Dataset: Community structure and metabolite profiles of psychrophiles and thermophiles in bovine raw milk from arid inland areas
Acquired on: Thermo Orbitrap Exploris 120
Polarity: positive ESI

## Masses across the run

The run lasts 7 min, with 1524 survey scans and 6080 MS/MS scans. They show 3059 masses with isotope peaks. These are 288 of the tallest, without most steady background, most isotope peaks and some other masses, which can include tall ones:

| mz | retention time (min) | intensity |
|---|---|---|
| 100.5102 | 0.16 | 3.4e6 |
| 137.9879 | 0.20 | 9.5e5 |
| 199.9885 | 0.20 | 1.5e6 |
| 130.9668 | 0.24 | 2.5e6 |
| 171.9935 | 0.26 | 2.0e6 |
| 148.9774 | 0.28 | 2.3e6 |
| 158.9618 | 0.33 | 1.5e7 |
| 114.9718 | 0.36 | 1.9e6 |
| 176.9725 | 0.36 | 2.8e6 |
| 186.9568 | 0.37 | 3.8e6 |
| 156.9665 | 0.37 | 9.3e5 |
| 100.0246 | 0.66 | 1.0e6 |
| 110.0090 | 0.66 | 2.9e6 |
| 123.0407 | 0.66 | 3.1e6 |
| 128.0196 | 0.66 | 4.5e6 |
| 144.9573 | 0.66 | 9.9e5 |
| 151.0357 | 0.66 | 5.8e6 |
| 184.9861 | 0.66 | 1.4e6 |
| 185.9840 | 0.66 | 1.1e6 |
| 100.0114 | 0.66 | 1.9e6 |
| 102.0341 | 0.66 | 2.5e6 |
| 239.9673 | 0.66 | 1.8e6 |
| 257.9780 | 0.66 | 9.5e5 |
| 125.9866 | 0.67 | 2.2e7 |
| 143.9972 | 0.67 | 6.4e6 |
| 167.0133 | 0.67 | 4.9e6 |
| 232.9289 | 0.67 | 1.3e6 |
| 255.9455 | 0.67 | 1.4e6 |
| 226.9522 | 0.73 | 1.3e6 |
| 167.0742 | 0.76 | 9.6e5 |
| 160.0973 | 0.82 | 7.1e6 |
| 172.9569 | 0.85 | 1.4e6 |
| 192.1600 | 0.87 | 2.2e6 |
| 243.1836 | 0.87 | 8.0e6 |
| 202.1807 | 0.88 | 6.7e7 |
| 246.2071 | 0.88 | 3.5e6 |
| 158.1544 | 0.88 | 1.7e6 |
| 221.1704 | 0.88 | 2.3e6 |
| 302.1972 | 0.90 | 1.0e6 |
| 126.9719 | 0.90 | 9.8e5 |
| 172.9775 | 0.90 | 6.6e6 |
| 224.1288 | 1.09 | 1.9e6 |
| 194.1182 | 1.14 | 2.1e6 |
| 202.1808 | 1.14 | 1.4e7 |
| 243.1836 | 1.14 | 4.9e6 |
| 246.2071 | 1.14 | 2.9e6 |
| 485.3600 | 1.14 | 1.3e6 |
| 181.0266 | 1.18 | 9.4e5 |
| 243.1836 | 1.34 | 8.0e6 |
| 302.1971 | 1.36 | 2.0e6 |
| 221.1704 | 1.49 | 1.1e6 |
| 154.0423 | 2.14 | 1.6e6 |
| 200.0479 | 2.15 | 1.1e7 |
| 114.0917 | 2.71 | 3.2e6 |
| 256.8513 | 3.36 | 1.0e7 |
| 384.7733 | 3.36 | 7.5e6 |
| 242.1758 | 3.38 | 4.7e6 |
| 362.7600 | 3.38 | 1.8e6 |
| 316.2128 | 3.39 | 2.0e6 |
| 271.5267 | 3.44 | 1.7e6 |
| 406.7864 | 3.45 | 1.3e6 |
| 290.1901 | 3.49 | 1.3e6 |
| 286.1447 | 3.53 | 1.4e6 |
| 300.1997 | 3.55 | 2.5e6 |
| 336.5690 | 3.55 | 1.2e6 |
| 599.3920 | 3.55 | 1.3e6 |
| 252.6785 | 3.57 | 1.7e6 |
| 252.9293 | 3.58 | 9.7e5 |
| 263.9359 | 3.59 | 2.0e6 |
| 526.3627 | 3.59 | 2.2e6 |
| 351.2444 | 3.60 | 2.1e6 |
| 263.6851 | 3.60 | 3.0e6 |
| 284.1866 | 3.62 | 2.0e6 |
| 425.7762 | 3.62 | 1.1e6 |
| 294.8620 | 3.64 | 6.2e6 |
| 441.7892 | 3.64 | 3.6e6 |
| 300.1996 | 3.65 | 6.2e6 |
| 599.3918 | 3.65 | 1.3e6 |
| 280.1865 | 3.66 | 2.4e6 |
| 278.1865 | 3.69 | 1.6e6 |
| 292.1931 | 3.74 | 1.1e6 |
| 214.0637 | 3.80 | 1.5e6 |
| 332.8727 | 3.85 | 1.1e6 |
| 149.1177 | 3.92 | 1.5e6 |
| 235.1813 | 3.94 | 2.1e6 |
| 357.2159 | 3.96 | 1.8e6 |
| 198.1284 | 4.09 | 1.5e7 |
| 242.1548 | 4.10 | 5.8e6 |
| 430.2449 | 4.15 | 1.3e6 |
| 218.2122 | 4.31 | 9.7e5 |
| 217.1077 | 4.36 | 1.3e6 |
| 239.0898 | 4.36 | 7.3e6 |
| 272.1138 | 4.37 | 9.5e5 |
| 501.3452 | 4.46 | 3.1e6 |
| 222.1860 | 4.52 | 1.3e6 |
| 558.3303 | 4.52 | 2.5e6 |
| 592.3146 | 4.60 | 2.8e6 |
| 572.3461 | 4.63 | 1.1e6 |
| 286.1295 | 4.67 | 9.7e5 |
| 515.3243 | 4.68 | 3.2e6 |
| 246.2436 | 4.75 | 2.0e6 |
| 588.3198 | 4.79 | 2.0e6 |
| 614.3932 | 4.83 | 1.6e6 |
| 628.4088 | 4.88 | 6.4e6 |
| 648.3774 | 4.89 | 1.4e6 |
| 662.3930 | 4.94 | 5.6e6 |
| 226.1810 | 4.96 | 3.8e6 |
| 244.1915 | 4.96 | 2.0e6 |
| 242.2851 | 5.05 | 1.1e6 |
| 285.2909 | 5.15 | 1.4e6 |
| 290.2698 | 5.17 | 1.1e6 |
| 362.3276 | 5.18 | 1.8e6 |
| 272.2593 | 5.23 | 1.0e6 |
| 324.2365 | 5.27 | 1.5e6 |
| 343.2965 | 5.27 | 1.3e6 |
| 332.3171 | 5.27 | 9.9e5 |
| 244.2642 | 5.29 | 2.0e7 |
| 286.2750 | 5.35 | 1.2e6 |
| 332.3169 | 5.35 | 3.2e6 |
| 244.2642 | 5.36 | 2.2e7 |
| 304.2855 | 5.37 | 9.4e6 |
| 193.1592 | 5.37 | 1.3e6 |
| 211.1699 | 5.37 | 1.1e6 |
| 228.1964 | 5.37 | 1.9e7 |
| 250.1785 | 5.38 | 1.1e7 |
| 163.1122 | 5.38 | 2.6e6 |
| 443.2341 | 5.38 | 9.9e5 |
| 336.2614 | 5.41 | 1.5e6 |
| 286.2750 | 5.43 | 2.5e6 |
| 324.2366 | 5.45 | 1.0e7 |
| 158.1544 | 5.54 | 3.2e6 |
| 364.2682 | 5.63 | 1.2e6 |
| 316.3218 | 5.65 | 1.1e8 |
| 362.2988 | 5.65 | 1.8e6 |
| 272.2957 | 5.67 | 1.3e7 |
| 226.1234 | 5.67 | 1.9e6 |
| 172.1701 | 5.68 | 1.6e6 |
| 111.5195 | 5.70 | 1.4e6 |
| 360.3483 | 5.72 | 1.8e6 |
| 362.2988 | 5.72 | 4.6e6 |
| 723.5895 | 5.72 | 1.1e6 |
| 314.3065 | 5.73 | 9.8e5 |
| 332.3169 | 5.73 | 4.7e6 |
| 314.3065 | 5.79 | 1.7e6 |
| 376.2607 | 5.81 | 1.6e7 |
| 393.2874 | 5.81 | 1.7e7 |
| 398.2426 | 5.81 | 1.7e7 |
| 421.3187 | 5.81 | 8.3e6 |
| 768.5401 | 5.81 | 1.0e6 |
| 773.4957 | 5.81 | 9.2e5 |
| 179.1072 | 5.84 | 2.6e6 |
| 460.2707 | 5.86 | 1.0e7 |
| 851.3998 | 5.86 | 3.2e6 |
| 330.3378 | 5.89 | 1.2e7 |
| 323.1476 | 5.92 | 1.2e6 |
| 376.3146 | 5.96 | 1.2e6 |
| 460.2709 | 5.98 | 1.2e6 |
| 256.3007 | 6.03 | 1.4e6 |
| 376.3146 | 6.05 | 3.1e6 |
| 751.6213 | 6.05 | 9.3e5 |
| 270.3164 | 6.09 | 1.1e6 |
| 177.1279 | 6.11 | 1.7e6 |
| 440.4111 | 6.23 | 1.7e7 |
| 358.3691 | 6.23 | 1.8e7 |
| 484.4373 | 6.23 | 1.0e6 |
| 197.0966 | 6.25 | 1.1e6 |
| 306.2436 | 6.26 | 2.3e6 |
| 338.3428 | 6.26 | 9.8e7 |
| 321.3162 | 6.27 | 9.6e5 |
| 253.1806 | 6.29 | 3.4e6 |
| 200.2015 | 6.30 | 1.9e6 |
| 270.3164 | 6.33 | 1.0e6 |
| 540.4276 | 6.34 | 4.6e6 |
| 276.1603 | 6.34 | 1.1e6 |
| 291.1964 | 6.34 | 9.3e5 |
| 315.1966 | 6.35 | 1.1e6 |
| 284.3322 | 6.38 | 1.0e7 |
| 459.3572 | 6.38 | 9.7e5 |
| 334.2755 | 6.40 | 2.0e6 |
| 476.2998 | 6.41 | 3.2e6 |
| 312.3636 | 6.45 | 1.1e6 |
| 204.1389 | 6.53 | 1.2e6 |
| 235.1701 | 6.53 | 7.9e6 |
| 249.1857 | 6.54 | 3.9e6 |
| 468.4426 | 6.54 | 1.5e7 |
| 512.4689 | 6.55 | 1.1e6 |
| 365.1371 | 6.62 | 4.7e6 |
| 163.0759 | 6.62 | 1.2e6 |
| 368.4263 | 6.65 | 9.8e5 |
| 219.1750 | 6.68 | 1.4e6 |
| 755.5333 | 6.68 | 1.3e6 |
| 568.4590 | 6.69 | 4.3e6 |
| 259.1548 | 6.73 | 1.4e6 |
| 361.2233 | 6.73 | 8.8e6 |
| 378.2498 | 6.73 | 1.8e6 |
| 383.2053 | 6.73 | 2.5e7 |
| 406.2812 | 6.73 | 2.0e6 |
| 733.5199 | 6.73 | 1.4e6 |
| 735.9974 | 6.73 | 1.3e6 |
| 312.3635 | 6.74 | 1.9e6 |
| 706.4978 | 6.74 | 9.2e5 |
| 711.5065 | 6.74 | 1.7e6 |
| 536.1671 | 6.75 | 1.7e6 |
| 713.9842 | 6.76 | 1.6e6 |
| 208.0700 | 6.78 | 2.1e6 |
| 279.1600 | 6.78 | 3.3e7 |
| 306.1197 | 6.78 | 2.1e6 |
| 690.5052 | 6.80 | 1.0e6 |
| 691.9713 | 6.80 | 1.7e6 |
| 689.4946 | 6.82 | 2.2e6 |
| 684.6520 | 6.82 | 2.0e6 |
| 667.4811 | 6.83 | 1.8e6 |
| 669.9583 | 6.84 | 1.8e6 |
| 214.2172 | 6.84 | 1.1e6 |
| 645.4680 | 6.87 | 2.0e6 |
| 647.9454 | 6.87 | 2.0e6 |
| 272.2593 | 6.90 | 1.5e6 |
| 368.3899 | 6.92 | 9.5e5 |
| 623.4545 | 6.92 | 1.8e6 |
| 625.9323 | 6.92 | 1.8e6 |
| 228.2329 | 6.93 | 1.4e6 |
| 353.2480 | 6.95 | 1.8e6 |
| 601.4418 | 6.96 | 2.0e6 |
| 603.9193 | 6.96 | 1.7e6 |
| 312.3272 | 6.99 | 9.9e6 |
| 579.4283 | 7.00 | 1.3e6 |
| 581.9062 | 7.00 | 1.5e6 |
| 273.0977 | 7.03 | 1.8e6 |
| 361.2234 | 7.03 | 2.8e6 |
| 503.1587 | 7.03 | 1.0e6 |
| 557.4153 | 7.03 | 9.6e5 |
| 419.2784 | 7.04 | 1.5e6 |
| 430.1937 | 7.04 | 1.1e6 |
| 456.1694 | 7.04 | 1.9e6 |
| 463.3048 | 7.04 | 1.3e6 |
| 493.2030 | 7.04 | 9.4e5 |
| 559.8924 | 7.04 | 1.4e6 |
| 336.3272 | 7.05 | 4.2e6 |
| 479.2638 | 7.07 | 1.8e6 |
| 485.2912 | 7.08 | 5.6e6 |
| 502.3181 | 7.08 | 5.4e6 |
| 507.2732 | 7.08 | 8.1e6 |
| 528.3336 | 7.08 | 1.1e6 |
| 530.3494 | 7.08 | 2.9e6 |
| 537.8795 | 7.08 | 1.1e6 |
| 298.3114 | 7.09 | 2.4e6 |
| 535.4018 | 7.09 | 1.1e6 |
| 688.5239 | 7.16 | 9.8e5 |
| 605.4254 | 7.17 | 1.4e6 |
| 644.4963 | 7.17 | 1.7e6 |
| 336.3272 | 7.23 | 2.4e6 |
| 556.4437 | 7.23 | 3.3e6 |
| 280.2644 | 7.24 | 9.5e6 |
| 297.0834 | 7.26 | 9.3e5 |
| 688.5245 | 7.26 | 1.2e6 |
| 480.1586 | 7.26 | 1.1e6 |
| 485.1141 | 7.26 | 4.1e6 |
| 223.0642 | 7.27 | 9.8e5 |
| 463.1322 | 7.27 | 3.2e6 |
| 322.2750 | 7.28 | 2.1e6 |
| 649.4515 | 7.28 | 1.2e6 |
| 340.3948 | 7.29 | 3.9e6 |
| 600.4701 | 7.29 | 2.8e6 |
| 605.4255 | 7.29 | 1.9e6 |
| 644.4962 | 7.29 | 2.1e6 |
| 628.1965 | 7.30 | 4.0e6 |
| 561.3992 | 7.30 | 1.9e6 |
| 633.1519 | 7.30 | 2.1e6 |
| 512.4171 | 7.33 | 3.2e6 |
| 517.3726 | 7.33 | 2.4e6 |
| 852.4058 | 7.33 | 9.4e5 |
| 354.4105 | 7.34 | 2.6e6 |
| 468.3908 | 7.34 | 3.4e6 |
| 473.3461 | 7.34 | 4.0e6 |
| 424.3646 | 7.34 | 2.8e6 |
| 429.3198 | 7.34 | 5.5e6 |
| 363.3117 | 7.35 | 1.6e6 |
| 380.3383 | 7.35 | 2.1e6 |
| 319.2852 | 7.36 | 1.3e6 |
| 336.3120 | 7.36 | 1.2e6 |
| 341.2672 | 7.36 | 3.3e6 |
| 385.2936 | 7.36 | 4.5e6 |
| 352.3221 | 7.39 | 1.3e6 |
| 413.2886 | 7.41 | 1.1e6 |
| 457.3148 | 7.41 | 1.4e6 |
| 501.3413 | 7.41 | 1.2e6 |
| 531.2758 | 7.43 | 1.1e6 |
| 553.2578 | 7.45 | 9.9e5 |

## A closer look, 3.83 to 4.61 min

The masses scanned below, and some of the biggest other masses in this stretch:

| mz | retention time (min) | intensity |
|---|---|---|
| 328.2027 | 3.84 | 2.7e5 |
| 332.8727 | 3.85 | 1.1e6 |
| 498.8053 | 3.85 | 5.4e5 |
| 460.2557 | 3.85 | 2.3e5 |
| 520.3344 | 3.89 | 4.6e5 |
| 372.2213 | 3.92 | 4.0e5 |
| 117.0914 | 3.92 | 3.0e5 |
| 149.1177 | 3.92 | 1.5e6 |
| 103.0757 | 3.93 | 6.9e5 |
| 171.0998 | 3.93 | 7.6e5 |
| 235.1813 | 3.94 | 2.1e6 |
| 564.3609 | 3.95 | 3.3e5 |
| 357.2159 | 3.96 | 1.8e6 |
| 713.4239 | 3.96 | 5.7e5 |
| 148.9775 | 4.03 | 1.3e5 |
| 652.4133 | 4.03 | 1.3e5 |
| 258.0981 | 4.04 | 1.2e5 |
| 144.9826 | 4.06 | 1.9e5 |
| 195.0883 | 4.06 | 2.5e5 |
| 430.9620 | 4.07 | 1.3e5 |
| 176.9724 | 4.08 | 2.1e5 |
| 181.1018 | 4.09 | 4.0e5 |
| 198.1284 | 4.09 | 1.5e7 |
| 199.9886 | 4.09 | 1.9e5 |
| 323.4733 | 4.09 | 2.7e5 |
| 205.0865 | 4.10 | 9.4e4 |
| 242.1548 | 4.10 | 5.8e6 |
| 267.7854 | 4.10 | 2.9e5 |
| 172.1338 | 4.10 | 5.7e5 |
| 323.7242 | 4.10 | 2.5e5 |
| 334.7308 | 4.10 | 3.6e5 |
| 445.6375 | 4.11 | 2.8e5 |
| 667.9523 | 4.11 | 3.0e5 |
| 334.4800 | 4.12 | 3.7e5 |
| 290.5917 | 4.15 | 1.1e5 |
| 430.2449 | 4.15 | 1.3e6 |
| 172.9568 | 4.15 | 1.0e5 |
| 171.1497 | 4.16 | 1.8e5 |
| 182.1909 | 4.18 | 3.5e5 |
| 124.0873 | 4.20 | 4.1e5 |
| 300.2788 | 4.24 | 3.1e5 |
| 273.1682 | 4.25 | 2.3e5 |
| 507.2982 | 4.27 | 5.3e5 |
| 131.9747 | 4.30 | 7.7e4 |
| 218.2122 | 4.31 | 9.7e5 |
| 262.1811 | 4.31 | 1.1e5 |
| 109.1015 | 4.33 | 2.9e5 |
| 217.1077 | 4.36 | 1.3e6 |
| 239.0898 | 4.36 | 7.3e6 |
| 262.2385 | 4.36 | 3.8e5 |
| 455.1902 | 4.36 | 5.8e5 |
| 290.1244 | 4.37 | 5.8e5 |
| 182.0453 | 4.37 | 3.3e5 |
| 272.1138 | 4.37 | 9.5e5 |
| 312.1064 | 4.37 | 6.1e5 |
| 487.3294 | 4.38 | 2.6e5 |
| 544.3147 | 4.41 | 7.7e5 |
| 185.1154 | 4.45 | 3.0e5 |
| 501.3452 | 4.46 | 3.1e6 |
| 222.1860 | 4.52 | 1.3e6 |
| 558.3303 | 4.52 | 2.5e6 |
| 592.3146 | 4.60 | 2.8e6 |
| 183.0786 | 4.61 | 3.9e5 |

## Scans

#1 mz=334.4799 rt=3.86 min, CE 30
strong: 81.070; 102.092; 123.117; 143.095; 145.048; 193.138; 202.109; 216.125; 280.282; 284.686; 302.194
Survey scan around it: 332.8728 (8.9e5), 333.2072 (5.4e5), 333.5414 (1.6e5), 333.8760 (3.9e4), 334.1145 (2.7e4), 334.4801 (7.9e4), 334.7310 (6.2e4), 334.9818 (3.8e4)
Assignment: Fragments with one fitting formula: 123.117 C9H15+, 102.092 C5H12NO+, 81.070 C6H9+. Formula: undetermined. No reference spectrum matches. The spectrum may be mixed.

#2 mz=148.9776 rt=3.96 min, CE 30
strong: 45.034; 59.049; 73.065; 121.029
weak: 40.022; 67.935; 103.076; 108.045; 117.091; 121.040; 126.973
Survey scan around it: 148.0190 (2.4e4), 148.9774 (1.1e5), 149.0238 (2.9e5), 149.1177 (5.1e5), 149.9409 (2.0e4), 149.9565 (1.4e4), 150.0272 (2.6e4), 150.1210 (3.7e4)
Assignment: Formula: undetermined. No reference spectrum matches. The spectrum may be mixed.

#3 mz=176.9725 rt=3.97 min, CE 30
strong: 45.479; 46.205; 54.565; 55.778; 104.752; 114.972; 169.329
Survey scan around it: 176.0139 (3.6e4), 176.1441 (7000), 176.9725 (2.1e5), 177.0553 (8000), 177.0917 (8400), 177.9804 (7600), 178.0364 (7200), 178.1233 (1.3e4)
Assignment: Likely inorganic or metal-containing ion. A better scan would help confirm this. Confidence 0.78.

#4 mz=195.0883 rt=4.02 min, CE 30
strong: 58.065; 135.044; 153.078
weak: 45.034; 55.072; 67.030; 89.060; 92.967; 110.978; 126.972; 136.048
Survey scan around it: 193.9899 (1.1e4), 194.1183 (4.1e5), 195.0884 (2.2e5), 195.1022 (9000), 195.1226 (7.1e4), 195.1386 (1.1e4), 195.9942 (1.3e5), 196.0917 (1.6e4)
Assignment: Ion formula C8H11N4O2+; adduct and structure open. Confidence 0.93.
Peak formulas, by exact mass:
  45.034 C2H5O+
  58.065 C3H8N+
  67.030 C3H3N2+
  153.078 C6H9N4O+ (loss of C2H2O)

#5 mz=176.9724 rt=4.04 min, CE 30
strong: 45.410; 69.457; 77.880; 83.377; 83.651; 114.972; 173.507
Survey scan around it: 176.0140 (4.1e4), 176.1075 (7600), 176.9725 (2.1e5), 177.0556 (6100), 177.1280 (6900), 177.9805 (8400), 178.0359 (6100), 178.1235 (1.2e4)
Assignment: Likely inorganic or metal-containing ion. A better scan would help confirm this. Confidence 0.78.

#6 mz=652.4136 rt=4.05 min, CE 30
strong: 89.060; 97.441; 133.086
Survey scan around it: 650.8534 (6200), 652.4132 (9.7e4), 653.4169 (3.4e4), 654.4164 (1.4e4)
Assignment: [M+NH4]+ of C28H58O15; probably HO-PEG14-OH, OCCOCCOCCOCCOCCOCCOCCOCCOCCOCCOCCOCCOCCOCCO or a near isomer. Confidence 0.72.
Possible structures for C28H58O15 [M+NH4]+ (probability):
  HO-PEG14-OH, OCCOCCOCCOCCOCCOCCOCCOCCOCCOCCOCCOCCOCCOCCO, p=0.48
  other, p=0.52
Peak formulas, by exact mass:
  89.060 C4H9O2+
  133.086 C6H13O3+

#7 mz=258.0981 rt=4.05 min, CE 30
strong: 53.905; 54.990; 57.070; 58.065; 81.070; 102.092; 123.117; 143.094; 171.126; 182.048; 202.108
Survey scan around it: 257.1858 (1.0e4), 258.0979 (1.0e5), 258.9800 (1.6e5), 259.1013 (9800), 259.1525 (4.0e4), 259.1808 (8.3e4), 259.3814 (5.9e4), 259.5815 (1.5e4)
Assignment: Ion formula probably C11H16NO6+. Confidence 0.61.
Peak formulas, by exact mass:
  57.070 C4H9+
  58.065 C3H8N+
  81.070 C6H9+
  102.092 C5H12NO+
  123.117 C9H15+
  202.108 C9H16NO4+ (loss of C2O2)

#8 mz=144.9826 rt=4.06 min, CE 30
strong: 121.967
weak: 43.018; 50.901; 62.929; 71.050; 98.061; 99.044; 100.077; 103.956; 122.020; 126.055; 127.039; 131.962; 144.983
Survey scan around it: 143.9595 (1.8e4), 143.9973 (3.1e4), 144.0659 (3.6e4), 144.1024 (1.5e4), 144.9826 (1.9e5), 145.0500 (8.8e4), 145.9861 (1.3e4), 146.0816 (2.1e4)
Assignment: Likely inorganic or metal-containing ion. Confidence 0.80.

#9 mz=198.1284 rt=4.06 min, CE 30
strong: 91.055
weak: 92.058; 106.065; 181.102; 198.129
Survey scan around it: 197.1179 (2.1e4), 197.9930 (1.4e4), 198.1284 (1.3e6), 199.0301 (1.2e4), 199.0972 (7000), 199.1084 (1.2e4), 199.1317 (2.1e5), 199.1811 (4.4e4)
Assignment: Ion formula C14H16N+; adduct and structure open. Confidence 1.00.
Peak formulas, by exact mass:
  91.055 C7H7+
  181.102 C14H13+ (loss of NH3)
  198.129 C14H16N+ precursor

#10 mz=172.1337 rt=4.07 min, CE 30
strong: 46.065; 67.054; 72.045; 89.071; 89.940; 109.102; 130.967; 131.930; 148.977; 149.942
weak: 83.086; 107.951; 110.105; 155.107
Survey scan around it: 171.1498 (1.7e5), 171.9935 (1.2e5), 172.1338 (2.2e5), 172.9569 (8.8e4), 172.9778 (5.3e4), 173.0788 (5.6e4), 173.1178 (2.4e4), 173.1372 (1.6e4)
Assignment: Ion formula C9H18NO2+; adduct and structure open. Some main peaks are unassigned, so the spectrum may be mixed.

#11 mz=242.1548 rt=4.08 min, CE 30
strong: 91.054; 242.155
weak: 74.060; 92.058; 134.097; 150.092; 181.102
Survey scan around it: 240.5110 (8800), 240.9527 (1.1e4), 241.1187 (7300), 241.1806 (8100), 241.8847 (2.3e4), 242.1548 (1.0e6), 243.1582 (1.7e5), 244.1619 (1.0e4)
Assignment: Ion formula C16H20NO+; adduct and structure open. Confidence 1.00. Likely class: Benzene and substituted derivatives.
Peak formulas, by exact mass:
  91.054 C7H7+
  134.097 C9H12N+
  150.092 C9H12NO+ (loss of C7H8)
  181.102 C14H13+ (loss of C2H7NO)
  242.155 C16H20NO+ precursor

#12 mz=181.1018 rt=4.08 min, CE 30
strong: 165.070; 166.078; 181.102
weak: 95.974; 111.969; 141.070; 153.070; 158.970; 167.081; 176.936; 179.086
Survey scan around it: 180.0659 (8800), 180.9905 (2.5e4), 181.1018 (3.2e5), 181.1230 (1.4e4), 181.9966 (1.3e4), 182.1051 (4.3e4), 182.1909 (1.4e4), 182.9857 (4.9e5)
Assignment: Elutes with scan 11, whose fragments include this mass, so it may be a piece broken off in the ion source. Without that clue: Ion formula C14H13+; adduct and structure open. Confidence 1.00.
Peak formulas, by exact mass:
  141.070 C11H9+ (loss of C3H4)
  153.070 C12H9+ (loss of C2H4)
  165.070 C13H9+ (loss of CH4)
  166.078 C13H10+•
  181.102 C14H13+ precursor

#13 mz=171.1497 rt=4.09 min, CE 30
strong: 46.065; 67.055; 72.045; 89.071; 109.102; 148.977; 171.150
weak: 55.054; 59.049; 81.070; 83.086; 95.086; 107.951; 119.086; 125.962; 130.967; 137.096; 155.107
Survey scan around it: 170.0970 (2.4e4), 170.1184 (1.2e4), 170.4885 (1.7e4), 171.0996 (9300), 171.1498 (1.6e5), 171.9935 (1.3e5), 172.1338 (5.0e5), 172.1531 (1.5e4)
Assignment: Ion C9H19N2O+, likely [M+H]+ of C9H18N2O; structure open. Confidence 0.87.
Peak formulas, by exact mass:
  46.065 C2H8N+
  55.054 C4H7+
  59.049 C3H7O+
  67.055 C5H7+
  72.045 C3H6NO+ (loss of C6H13N)
  81.070 C6H9+ (loss of C3H10N2O)
  83.086 C6H11+ (loss of C3H8N2O)
  89.071 C3H9N2O+ (loss of C6H10)
  95.086 C7H11+ (loss of C2H8N2O)
  109.102 C8H13+ (loss of CH6N2O)
  171.150 C9H19N2O+ precursor

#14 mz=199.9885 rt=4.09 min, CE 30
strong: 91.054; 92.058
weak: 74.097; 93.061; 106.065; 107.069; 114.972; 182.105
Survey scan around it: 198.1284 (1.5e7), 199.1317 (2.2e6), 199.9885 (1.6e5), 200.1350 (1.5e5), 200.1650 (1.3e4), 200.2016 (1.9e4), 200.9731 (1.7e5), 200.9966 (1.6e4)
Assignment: Reads as iron adduct ion (FeC5H8N2O3+). A better scan would help confirm this. Confidence 0.93. The spectrum may be mixed.

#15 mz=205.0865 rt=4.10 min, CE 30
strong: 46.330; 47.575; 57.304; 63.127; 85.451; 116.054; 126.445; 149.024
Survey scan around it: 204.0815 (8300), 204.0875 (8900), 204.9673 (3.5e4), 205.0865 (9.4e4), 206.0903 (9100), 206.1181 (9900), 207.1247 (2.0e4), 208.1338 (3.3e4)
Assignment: Ion formula C12H13O3+; adduct and structure open. A better scan would help confirm this. Some main peaks are unassigned, so the spectrum may be mixed.

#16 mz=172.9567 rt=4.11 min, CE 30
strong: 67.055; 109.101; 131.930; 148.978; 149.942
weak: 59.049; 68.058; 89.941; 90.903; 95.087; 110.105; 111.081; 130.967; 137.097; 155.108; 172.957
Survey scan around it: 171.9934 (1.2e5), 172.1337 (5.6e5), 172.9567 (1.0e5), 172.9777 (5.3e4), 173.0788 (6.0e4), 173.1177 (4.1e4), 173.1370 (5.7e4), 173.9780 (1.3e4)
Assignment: Likely inorganic or metal-containing ion. A better scan would help confirm this. Confidence 0.78. The spectrum may be mixed.

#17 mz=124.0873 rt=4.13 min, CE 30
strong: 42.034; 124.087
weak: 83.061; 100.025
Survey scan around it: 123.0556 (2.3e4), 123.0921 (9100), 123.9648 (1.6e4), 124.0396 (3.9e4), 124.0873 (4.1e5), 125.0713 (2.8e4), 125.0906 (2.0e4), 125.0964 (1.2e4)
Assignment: Ion C6H10N3+, likely [M+H]+ of C6H9N3; structure open. Confidence 0.83.
Peak formulas, by exact mass:
  42.034 C2H4N+ (loss of C4H6N2)
  83.061 C4H7N2+ (loss of C2H3N)
  124.087 C6H10N3+ precursor

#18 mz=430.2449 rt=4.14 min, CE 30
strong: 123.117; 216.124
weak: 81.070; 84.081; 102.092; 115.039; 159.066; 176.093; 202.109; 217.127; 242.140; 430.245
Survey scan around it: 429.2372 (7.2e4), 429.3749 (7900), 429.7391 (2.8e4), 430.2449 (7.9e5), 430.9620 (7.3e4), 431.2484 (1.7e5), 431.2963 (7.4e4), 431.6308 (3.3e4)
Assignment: Ion formula C21H36NO8+; adduct and structure open. Confidence 0.99.
Peak formulas, by exact mass:
  81.070 C6H9+
  84.081 C5H10N+
  102.092 C5H12NO+
  115.039 C5H7O3+
  123.117 C9H15+
  159.066 C7H11O4+
  176.093 C7H14NO4+
  216.124 C10H18NO4+
  242.140 C12H20NO4+
  430.245 C21H36NO8+ precursor

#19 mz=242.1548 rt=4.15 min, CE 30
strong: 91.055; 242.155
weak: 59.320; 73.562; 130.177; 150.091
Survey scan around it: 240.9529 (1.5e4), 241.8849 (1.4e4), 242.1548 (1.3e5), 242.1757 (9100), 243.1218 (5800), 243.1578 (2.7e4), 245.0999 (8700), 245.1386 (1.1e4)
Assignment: Ion formula C16H20NO+; adduct and structure open. Confidence 1.00. Likely class: Benzene and substituted derivatives.
Peak formulas, by exact mass:
  91.055 C7H7+
  150.091 C9H12NO+ (loss of C7H8)
  242.155 C16H20NO+ precursor

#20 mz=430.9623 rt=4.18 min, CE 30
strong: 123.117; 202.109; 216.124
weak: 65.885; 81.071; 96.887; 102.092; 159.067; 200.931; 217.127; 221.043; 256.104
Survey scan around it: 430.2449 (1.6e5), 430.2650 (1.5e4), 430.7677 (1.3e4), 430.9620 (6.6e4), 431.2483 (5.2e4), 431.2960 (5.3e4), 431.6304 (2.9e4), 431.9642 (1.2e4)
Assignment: Fragments with one fitting formula: 159.067 C8H7N4+, 123.117 C9H15+, 102.092 C5H12NO+. Formula: undetermined. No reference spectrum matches. The spectrum may be mixed.

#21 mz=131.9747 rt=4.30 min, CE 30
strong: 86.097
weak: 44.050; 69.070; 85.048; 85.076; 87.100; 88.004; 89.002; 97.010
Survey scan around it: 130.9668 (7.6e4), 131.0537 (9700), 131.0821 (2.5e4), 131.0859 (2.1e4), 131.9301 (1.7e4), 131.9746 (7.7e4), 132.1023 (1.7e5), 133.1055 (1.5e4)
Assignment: Formula: undetermined. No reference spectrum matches. The spectrum may be mixed.

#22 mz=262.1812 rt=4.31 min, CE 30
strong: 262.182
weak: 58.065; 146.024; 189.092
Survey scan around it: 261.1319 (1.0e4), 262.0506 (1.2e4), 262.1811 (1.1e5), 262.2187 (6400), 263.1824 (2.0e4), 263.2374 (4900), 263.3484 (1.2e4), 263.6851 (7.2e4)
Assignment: Ion formula C16H24NO2+; adduct and structure open. Confidence 0.95.
Peak formulas, by exact mass:
  58.065 C3H8N+
  189.092 C12H13O2+ (loss of C4H11N)
  262.182 C16H24NO2+ precursor

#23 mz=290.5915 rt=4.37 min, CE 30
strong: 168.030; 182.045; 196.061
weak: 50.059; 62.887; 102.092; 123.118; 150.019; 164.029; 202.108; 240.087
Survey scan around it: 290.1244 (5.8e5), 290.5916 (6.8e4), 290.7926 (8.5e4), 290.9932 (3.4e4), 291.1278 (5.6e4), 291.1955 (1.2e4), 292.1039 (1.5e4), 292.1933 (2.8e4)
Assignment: Formula: undetermined. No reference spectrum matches. The spectrum may be mixed.

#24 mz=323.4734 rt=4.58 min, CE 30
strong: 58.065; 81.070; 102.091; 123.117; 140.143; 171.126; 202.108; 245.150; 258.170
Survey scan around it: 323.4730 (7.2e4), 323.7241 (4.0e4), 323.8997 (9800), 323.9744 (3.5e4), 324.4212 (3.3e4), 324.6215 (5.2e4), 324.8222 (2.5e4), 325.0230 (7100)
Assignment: Fragments with one fitting formula: 123.117 C9H15+, 102.091 C5H12NO+, 81.070 C6H9+, 58.065 C3H8N+. Formula: undetermined. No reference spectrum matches. The spectrum may be mixed.

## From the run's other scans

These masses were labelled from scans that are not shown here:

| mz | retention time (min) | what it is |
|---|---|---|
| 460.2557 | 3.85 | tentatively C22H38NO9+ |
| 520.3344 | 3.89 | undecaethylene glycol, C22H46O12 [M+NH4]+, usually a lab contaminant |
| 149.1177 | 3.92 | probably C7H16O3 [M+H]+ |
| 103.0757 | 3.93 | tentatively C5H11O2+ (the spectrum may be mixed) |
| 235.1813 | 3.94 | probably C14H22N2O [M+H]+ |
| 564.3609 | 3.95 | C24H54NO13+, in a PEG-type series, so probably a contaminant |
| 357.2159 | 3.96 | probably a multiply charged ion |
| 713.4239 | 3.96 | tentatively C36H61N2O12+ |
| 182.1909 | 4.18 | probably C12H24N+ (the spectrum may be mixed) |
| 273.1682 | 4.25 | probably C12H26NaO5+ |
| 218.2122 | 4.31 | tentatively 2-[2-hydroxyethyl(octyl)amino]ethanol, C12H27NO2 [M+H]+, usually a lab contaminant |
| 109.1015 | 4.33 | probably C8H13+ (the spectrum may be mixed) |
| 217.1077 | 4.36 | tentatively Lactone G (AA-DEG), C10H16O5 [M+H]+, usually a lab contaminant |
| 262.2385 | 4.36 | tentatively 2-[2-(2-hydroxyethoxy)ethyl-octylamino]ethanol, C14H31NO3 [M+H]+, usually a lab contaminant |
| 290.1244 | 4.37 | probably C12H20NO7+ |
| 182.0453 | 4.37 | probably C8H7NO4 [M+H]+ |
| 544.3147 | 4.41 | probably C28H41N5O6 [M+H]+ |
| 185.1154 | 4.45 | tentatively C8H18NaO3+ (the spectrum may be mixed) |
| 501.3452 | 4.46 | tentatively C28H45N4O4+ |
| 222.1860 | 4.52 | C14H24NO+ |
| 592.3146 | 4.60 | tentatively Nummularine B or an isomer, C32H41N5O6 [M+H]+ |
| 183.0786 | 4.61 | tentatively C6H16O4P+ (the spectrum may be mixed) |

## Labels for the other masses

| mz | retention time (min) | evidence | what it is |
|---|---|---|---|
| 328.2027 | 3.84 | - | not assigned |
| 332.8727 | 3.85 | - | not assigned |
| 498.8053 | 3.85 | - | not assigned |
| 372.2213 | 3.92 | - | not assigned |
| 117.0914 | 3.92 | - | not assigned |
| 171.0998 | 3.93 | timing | probably [M+Na]+ of the molecule that gives 149.1177 (C7H16O3) |
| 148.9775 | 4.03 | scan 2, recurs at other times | not assigned (perhaps background, or a peak's tail) |
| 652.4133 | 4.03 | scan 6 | likely HO-PEG14-OH or an isomer, C28H58O15 [M+NH4]+, usually a lab contaminant |
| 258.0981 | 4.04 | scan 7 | tentatively C11H16NO6+ |
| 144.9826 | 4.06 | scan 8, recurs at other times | probably an inorganic or metal-containing ion (perhaps background, or a peak's tail) |
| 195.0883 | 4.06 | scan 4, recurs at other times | C8H11N4O2+ (perhaps background, or a peak's tail) |
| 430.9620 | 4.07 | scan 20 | not assigned |
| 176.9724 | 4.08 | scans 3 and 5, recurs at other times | probably an inorganic or metal-containing ion (perhaps background, or a peak's tail) |
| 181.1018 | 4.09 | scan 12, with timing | C14H13+, probably an in-source fragment of the molecule that gives 242.1548 (C16H20NO+) |
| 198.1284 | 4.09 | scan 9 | C14H16N+ |
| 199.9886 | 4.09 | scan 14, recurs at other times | probably an iron adduct ion (perhaps background, or a peak's tail) |
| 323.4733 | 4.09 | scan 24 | not assigned |
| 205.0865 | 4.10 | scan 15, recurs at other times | probably C12H13O3+ (the spectrum may be mixed) (perhaps background, or a peak's tail) |
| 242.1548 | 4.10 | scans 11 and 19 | C16H20NO+ |
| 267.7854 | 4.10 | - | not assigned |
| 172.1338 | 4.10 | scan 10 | probably C9H18NO2+ (the spectrum may be mixed) |
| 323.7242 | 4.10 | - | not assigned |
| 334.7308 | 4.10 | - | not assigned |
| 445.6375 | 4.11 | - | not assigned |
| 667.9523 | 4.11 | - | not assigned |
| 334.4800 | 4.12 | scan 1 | not assigned |
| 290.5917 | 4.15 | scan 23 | not assigned |
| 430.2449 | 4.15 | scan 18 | C21H36NO8+ |
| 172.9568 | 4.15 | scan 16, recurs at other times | probably an inorganic or metal-containing ion (perhaps background, or a peak's tail) |
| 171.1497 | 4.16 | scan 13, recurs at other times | probably C9H18N2O [M+H]+ (perhaps background, or a peak's tail) |
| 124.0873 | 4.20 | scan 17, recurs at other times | probably C6H9N3 [M+H]+ (perhaps background, or a peak's tail) |
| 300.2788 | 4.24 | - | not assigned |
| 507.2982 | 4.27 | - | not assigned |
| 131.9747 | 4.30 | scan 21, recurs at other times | not assigned (perhaps background, or a peak's tail) |
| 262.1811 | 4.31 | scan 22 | C16H24NO2+ |
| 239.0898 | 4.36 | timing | probably [M+Na]+ of the molecule that gives 217.1077 (tentatively Lactone G (AA-DEG)), usually a lab contaminant |
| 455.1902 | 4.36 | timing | probably [2M+Na]+ of the molecule that gives 217.1077 (tentatively Lactone G (AA-DEG)), usually a lab contaminant |
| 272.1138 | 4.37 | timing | probably [M+H-H2O]+ of the molecule that gives 290.1244 (C12H19NO7) |
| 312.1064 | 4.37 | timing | probably [M+Na]+ of the molecule that gives 290.1244 (C12H19NO7) |
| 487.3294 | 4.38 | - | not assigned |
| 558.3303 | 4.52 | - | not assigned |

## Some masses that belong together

- At 3.92 min, 2 masses probably come from one molecule, C7H16O3: 149.1177 [M+H]+ and 171.0998 [M+Na]+.
- At 4.36 min, 3 masses probably come from one molecule, tentatively Lactone G (AA-DEG) (C10H16O5), usually a lab contaminant: 217.1077 [M+H]+, 239.0898 [M+Na]+ and 455.1902 [2M+Na]+.
- At 4.37 min, 3 masses probably come from one molecule, C12H19NO7: 290.1244 [M+H]+, 312.1064 [M+Na]+ and 272.1138 [M+H-H2O]+.